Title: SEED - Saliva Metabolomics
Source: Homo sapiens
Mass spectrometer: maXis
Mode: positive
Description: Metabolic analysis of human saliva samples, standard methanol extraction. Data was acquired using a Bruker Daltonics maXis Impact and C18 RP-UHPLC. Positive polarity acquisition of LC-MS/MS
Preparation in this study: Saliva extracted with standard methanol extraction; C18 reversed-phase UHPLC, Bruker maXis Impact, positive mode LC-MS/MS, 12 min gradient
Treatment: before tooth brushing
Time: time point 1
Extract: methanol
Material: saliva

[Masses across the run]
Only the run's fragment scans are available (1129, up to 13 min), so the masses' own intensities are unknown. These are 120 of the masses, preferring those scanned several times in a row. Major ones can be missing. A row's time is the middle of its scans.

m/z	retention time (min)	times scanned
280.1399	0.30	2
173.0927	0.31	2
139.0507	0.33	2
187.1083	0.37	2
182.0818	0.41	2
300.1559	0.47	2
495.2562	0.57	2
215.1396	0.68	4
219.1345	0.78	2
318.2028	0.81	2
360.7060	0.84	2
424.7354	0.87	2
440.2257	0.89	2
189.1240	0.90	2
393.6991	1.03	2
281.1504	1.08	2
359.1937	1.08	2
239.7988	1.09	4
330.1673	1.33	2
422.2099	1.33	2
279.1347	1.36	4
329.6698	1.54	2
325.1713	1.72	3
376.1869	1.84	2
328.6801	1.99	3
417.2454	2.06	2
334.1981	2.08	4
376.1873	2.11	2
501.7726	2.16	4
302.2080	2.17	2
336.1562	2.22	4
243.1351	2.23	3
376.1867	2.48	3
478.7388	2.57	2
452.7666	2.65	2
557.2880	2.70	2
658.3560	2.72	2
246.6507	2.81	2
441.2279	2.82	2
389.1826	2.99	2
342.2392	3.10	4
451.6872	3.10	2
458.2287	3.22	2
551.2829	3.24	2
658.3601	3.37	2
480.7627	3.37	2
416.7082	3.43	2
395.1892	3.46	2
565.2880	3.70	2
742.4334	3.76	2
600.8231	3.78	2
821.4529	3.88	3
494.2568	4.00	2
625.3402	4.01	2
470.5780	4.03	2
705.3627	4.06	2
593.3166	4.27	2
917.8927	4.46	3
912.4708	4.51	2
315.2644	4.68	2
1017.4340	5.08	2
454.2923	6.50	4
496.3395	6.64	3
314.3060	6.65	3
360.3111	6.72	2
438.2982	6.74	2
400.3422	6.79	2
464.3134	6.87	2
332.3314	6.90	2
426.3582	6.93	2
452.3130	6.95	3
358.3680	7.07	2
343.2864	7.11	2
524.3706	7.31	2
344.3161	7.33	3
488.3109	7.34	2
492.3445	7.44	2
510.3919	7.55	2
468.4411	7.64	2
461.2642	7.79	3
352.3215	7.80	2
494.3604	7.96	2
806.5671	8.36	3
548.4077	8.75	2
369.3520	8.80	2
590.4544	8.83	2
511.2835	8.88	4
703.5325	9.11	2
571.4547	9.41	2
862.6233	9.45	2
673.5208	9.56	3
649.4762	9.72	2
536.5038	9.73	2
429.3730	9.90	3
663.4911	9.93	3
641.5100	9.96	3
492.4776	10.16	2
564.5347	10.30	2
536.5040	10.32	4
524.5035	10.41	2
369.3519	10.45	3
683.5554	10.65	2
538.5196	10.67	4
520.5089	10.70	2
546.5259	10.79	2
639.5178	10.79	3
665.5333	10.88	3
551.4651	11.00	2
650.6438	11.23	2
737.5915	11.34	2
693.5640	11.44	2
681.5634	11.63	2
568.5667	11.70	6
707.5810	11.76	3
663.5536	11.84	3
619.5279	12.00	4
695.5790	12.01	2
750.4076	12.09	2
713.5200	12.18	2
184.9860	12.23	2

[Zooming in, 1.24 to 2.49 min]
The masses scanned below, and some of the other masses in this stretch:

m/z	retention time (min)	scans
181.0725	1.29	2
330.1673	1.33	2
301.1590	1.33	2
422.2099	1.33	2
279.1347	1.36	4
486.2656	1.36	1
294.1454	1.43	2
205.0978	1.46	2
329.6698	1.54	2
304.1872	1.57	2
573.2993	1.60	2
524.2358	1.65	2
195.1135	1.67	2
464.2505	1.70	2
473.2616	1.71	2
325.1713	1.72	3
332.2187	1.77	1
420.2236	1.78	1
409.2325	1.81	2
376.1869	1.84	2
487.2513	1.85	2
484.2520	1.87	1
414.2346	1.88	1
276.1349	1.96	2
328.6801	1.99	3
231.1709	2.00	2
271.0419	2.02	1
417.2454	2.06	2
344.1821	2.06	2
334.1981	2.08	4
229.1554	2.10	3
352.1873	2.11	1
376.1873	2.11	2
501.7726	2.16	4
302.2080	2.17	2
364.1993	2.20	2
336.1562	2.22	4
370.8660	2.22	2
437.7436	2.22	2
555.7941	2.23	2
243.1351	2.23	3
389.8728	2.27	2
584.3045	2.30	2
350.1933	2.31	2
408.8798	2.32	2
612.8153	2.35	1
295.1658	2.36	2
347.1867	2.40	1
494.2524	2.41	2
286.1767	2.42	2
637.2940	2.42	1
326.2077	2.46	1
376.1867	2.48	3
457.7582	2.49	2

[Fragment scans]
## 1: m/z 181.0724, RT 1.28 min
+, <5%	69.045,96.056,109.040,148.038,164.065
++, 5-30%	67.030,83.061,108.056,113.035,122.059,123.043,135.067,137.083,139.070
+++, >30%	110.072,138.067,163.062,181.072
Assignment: Level 2: Theobromine | C7H8N4O2 | [M+H]+ | Cn1c(=O)[nH]c(=O)c2c1ncn2C No standard was run, so an isomer is possible. Compound class: Organoheterocyclic compounds / Imidazopyrimidines.

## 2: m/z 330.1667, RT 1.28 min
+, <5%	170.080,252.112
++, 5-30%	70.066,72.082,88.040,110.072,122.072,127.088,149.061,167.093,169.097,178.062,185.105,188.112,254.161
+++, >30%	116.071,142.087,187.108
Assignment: Likely Asp-Val-Pro, CC(C)C(NC(=O)C(N)CC(=O)O)C(=O)N1CCCC1C(=O)O or a close isomer (C14H23N3O6, [M+H]+). Confidence 0.72. Likely class: Carboxylic acids and derivatives.

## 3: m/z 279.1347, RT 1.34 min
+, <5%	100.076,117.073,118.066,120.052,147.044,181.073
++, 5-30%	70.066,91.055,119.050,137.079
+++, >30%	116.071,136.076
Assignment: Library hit: tyrosyl-proline; C14H18N2O4; [M+H]+; NC(Cc1ccc(O)cc1)C(=O)N1CCCC1C(=O)O. Class: Organic acids and derivatives / Carboxylic acids and derivatives.

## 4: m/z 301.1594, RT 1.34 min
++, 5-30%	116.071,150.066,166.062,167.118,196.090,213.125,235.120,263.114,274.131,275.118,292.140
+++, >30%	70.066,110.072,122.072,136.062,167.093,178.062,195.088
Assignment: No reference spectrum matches. No confident formula. By mass alone: 116.071 C5H10NO2+, 70.066 C4H8N+.

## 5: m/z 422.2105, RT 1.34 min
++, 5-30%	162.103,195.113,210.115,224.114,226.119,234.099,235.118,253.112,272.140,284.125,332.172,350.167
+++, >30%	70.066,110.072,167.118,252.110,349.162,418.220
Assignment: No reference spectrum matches. No confident formula. By mass alone: 162.103 C9H12N3+, 70.066 C4H8N+.

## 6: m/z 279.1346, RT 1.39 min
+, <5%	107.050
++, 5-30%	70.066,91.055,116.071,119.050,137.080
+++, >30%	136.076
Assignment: Level 2: tyrosyl-proline | C14H18N2O4 | [M+H]+ | NC(Cc1ccc(O)cc1)C(=O)N1CCCC1C(=O)O. Class: Organic acids and derivatives / Carboxylic acids and derivatives.

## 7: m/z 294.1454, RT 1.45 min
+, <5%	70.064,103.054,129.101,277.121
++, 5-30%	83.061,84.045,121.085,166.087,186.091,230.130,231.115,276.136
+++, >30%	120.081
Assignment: Fragments: 276.136 C14H18N3O3+, 186.091 C12H12NO+, 166.087 C9H12NO2+, 120.081 C8H10N+, 84.045 C4H6NO+, 83.061 C4H7N2+. Tentatively Gln-Phe, NC(=O)CCC(N)C(=O)NC(Cc1ccccc1)C(=O)O or a related isomer (C14H19N3O4, [M+H]+). Confidence 0.68. Likely class: Carboxylic acids and derivatives.

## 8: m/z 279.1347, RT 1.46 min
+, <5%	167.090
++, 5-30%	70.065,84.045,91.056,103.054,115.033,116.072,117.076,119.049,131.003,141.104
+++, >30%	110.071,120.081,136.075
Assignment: Ion C14H19N2O4+, likely [M+H]+ of C14H18N2O4; structure open. Confidence 0.96. Likely class: Carboxylic acids and derivatives.
Chance of each structure for C14H18N2O4 [M+H]+:
  tyrosyl-proline, NC(Cc1ccc(O)cc1)C(=O)N1CCCC1C(=O)O: 0.28
  prolyltyrosine, O=C(O)C(Cc1ccc(O)cc1)NC(=O)C1CCCN1: 0.05
  something else: 0.67

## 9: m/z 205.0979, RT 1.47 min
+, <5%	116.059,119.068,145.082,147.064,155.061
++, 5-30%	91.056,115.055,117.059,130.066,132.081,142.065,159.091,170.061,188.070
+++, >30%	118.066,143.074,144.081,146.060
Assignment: Assigned product ions: 170.061 C11H8NO+, 146.060 C9H8NO+, 144.081 C10H10N+, 142.065 C10H8N+, 132.081 C9H10N+, 118.066 C8H8N+. Neutral formula C11H12N2O2 ([M+H]+); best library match Tryptophan, SMILES NC(Cc1c[nH]c2ccccc12)C(=O)O. Belongs to Organoheterocyclic compounds / Indoles and derivatives.

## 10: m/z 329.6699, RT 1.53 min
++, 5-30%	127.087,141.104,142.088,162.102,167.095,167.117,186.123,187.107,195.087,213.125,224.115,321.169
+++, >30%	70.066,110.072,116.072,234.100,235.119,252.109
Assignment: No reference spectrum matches. No confident formula. By mass alone: 127.087 C6H11N2O+, 116.072 C5H10NO2+, 70.066 C4H8N+.

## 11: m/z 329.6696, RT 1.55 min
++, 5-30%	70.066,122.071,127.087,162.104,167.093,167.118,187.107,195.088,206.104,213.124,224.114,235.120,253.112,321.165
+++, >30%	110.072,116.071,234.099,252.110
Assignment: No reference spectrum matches. No confident formula. By mass alone: 127.087 C6H11N2O+, 122.071 C6H8N3+, 116.071 C5H10NO2+, 110.072 C5H8N3+, 70.066 C4H8N+.

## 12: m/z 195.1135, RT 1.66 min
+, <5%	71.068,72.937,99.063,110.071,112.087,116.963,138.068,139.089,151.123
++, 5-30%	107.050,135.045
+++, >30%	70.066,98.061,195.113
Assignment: Peaks explained: 135.045 C8H7O2+, 107.050 C7H7O+, 98.061 C5H8NO+, 70.066 C4H8N+. Composition C10H15N2O2+; not identified further. Confidence 1.00.

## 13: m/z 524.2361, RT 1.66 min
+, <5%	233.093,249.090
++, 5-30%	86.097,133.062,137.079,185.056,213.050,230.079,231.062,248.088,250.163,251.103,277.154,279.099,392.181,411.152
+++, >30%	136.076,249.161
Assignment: Assigned ions: 249.161 C14H21N2O2+, 248.088 C8H14N3O6+, 231.062 C8H11N2O6+, 136.076 C8H10NO+, 133.062 C4H9N2O3+, 86.097 C5H12N+. Ion C23H34N5O9+, likely [M+H]+ of C23H33N5O9; structure open. Confidence 1.00. Likely class: Polypeptides.

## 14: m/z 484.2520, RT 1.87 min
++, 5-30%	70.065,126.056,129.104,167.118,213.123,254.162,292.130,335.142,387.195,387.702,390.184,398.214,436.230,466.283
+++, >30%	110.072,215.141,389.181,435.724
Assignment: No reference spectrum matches. No confident formula. By mass alone: 126.056 C6H8NO2+, 70.065 C4H8N+.

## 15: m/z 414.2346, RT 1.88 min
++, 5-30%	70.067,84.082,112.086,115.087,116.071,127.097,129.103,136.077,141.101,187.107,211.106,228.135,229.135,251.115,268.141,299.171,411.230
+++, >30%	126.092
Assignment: Best ion formula, uncertain: C18H32N5O6+. Confidence 0.53.

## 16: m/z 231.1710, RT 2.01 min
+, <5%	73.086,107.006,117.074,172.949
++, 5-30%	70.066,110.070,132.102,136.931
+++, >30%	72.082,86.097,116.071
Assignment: Assigned ions: 116.071 C5H10NO2+, 72.082 C4H10N+. Ion C11H23N2O3+, likely [M+H]+ of C11H22N2O3; structure open. Confidence 0.99. Likely class: Carboxylic acids and derivatives.

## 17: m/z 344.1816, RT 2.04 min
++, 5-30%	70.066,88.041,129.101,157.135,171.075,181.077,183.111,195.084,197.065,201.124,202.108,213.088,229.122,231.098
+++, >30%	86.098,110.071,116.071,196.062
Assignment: Ion C15H26N3O6+, likely [M+H]+ of C15H25N3O6; structure open. Confidence 0.97. Likely class: Polypeptides.
Chance of each structure for C15H25N3O6 [M+H]+:
  Ile-Asp-Pro, CCC(C)C(N)C(=O)NC(CC(=O)O)C(=O)N1CCCC1C(=O)O: 0.18
  Leu-Asp-Pro, CC(C)CC(N)C(=O)NC(CC(=O)O)C(=O)N1CCCC1C(=O)O: 0.17
  something else: 0.65

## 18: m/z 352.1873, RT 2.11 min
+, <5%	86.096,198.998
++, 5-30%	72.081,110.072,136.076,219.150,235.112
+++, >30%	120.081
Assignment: Assigned ions: 136.076 C8H10NO+, 120.081 C8H10N+. Tentatively Phe-Ser-Val, CC(C)C(NC(=O)C(CO)NC(=O)C(N)Cc1ccccc1)C(=O)O or a related isomer (C17H25N3O5, [M+H]+). Confidence 0.50.

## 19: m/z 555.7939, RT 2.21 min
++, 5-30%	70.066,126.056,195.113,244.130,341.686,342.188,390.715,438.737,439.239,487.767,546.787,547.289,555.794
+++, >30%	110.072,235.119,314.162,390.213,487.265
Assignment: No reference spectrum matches. No confident formula. By mass alone: 126.056 C6H8NO2+, 70.066 C4H8N+.

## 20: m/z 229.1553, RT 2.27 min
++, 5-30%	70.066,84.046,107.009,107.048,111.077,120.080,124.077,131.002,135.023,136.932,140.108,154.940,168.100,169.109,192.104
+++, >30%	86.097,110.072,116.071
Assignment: Ion C11H21N2O3+, likely [M+H]+ of C11H20N2O3; structure open. Confidence 0.89. Likely class: Carboxylic acids and derivatives.
Chance of each structure for C11H20N2O3 [M+H]+:
  Leucylproline, CC(C)CC(N)C(=O)N1CCCC1C(=O)O: 0.09
  H-Ile-Pro-OH, CCC(C)C(N)C(=O)N1CCCC1C(=O)O: 0.08
  something else: 0.83

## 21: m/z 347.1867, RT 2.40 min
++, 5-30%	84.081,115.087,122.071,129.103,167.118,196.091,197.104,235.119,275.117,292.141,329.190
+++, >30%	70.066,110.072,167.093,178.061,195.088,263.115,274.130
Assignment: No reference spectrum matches. No confident formula. By mass alone: 129.103 C6H13N2O+, 122.071 C6H8N3+, 115.087 C5H11N2O+, 110.072 C5H8N3+, 70.066 C4H8N+.

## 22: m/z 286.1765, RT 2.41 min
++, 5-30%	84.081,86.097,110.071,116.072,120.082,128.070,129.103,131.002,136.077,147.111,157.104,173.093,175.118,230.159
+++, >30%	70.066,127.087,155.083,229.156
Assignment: Ion C13H24N3O4+, likely [M+H]+ of C13H23N3O4; structure open. Confidence 0.95. Likely class: Polypeptides.

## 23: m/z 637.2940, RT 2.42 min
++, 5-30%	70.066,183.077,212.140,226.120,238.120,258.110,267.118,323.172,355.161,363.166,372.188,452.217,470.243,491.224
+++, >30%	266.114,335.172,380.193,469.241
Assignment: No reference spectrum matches. Tentative formulas, best first: C26H45N4O14+, score 0.09. By mass alone: 70.066 C4H8N+.

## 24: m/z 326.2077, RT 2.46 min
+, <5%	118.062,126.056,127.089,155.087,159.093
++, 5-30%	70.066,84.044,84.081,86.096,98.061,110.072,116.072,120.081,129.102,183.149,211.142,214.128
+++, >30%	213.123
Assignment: Tentatively Ile-Pro-Pro, CCC(C)C(N)C(=O)N1CCCC1C(=O)N1CCCC1C(=O)O or a related isomer (C16H27N3O4, [M+H]+). Confidence 0.52. Likely class: Polypeptides.
Chance of each structure for C16H27N3O4 [M+H]+:
  Ile-Pro-Pro, CCC(C)C(N)C(=O)N1CCCC1C(=O)N1CCCC1C(=O)O: 0.34
  Leu-Pro-Pro, CC(C)CC(N)C(=O)N1CCCC1C(=O)N1CCCC1C(=O)O: 0.30
  something else: 0.36

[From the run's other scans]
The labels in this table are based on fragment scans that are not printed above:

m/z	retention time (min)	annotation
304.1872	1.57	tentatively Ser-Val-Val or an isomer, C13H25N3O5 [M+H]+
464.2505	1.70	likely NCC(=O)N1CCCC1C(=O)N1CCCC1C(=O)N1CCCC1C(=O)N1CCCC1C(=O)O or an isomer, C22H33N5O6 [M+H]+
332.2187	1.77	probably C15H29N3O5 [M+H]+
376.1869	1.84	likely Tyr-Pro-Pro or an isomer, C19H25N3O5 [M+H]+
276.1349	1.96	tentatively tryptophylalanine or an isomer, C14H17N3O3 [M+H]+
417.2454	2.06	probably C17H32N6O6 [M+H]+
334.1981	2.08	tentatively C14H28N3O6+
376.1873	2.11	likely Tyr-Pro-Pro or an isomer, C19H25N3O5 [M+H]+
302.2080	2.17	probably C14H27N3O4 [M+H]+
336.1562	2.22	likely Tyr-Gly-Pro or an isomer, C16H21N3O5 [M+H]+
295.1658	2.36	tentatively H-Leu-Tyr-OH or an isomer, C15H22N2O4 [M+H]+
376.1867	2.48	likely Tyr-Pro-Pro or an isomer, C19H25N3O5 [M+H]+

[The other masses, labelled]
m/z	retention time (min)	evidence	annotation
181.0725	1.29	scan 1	putatively Theobromine, C7H8N4O2 [M+H]+
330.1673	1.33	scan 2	likely Asp-Val-Pro or an isomer, C14H23N3O6 [M+H]+
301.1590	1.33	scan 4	unknown
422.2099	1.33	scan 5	unknown
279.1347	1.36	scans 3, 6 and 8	putatively tyrosyl-proline, C14H18N2O4 [M+H]+
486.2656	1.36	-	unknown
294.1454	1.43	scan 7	tentatively Gln-Phe or an isomer, C14H19N3O4 [M+H]+
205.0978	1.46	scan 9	putatively Tryptophan, C11H12N2O2 [M+H]+
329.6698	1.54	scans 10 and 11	unknown
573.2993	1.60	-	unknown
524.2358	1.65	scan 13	probably C23H33N5O9 [M+H]+
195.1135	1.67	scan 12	C10H15N2O2+
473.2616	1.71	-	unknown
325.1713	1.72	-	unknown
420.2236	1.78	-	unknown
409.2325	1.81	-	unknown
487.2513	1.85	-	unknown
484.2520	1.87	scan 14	unknown
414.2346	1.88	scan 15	tentatively C18H32N5O6+
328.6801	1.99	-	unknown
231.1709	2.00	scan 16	probably C11H22N2O3 [M+H]+
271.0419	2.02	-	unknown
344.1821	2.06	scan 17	probably C15H25N3O6 [M+H]+
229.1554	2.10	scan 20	probably C11H20N2O3 [M+H]+
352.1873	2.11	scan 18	tentatively Phe-Ser-Val or an isomer, C17H25N3O5 [M+H]+
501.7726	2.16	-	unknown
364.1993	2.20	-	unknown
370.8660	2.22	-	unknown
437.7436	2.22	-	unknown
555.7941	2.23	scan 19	unknown
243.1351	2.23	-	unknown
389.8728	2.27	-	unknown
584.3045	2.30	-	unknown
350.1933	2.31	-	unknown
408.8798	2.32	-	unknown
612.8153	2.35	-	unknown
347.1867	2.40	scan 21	unknown
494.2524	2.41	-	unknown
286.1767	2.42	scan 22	probably C13H23N3O4 [M+H]+
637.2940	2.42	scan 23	unknown
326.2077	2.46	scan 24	tentatively Ile-Pro-Pro or an isomer, C16H27N3O4 [M+H]+
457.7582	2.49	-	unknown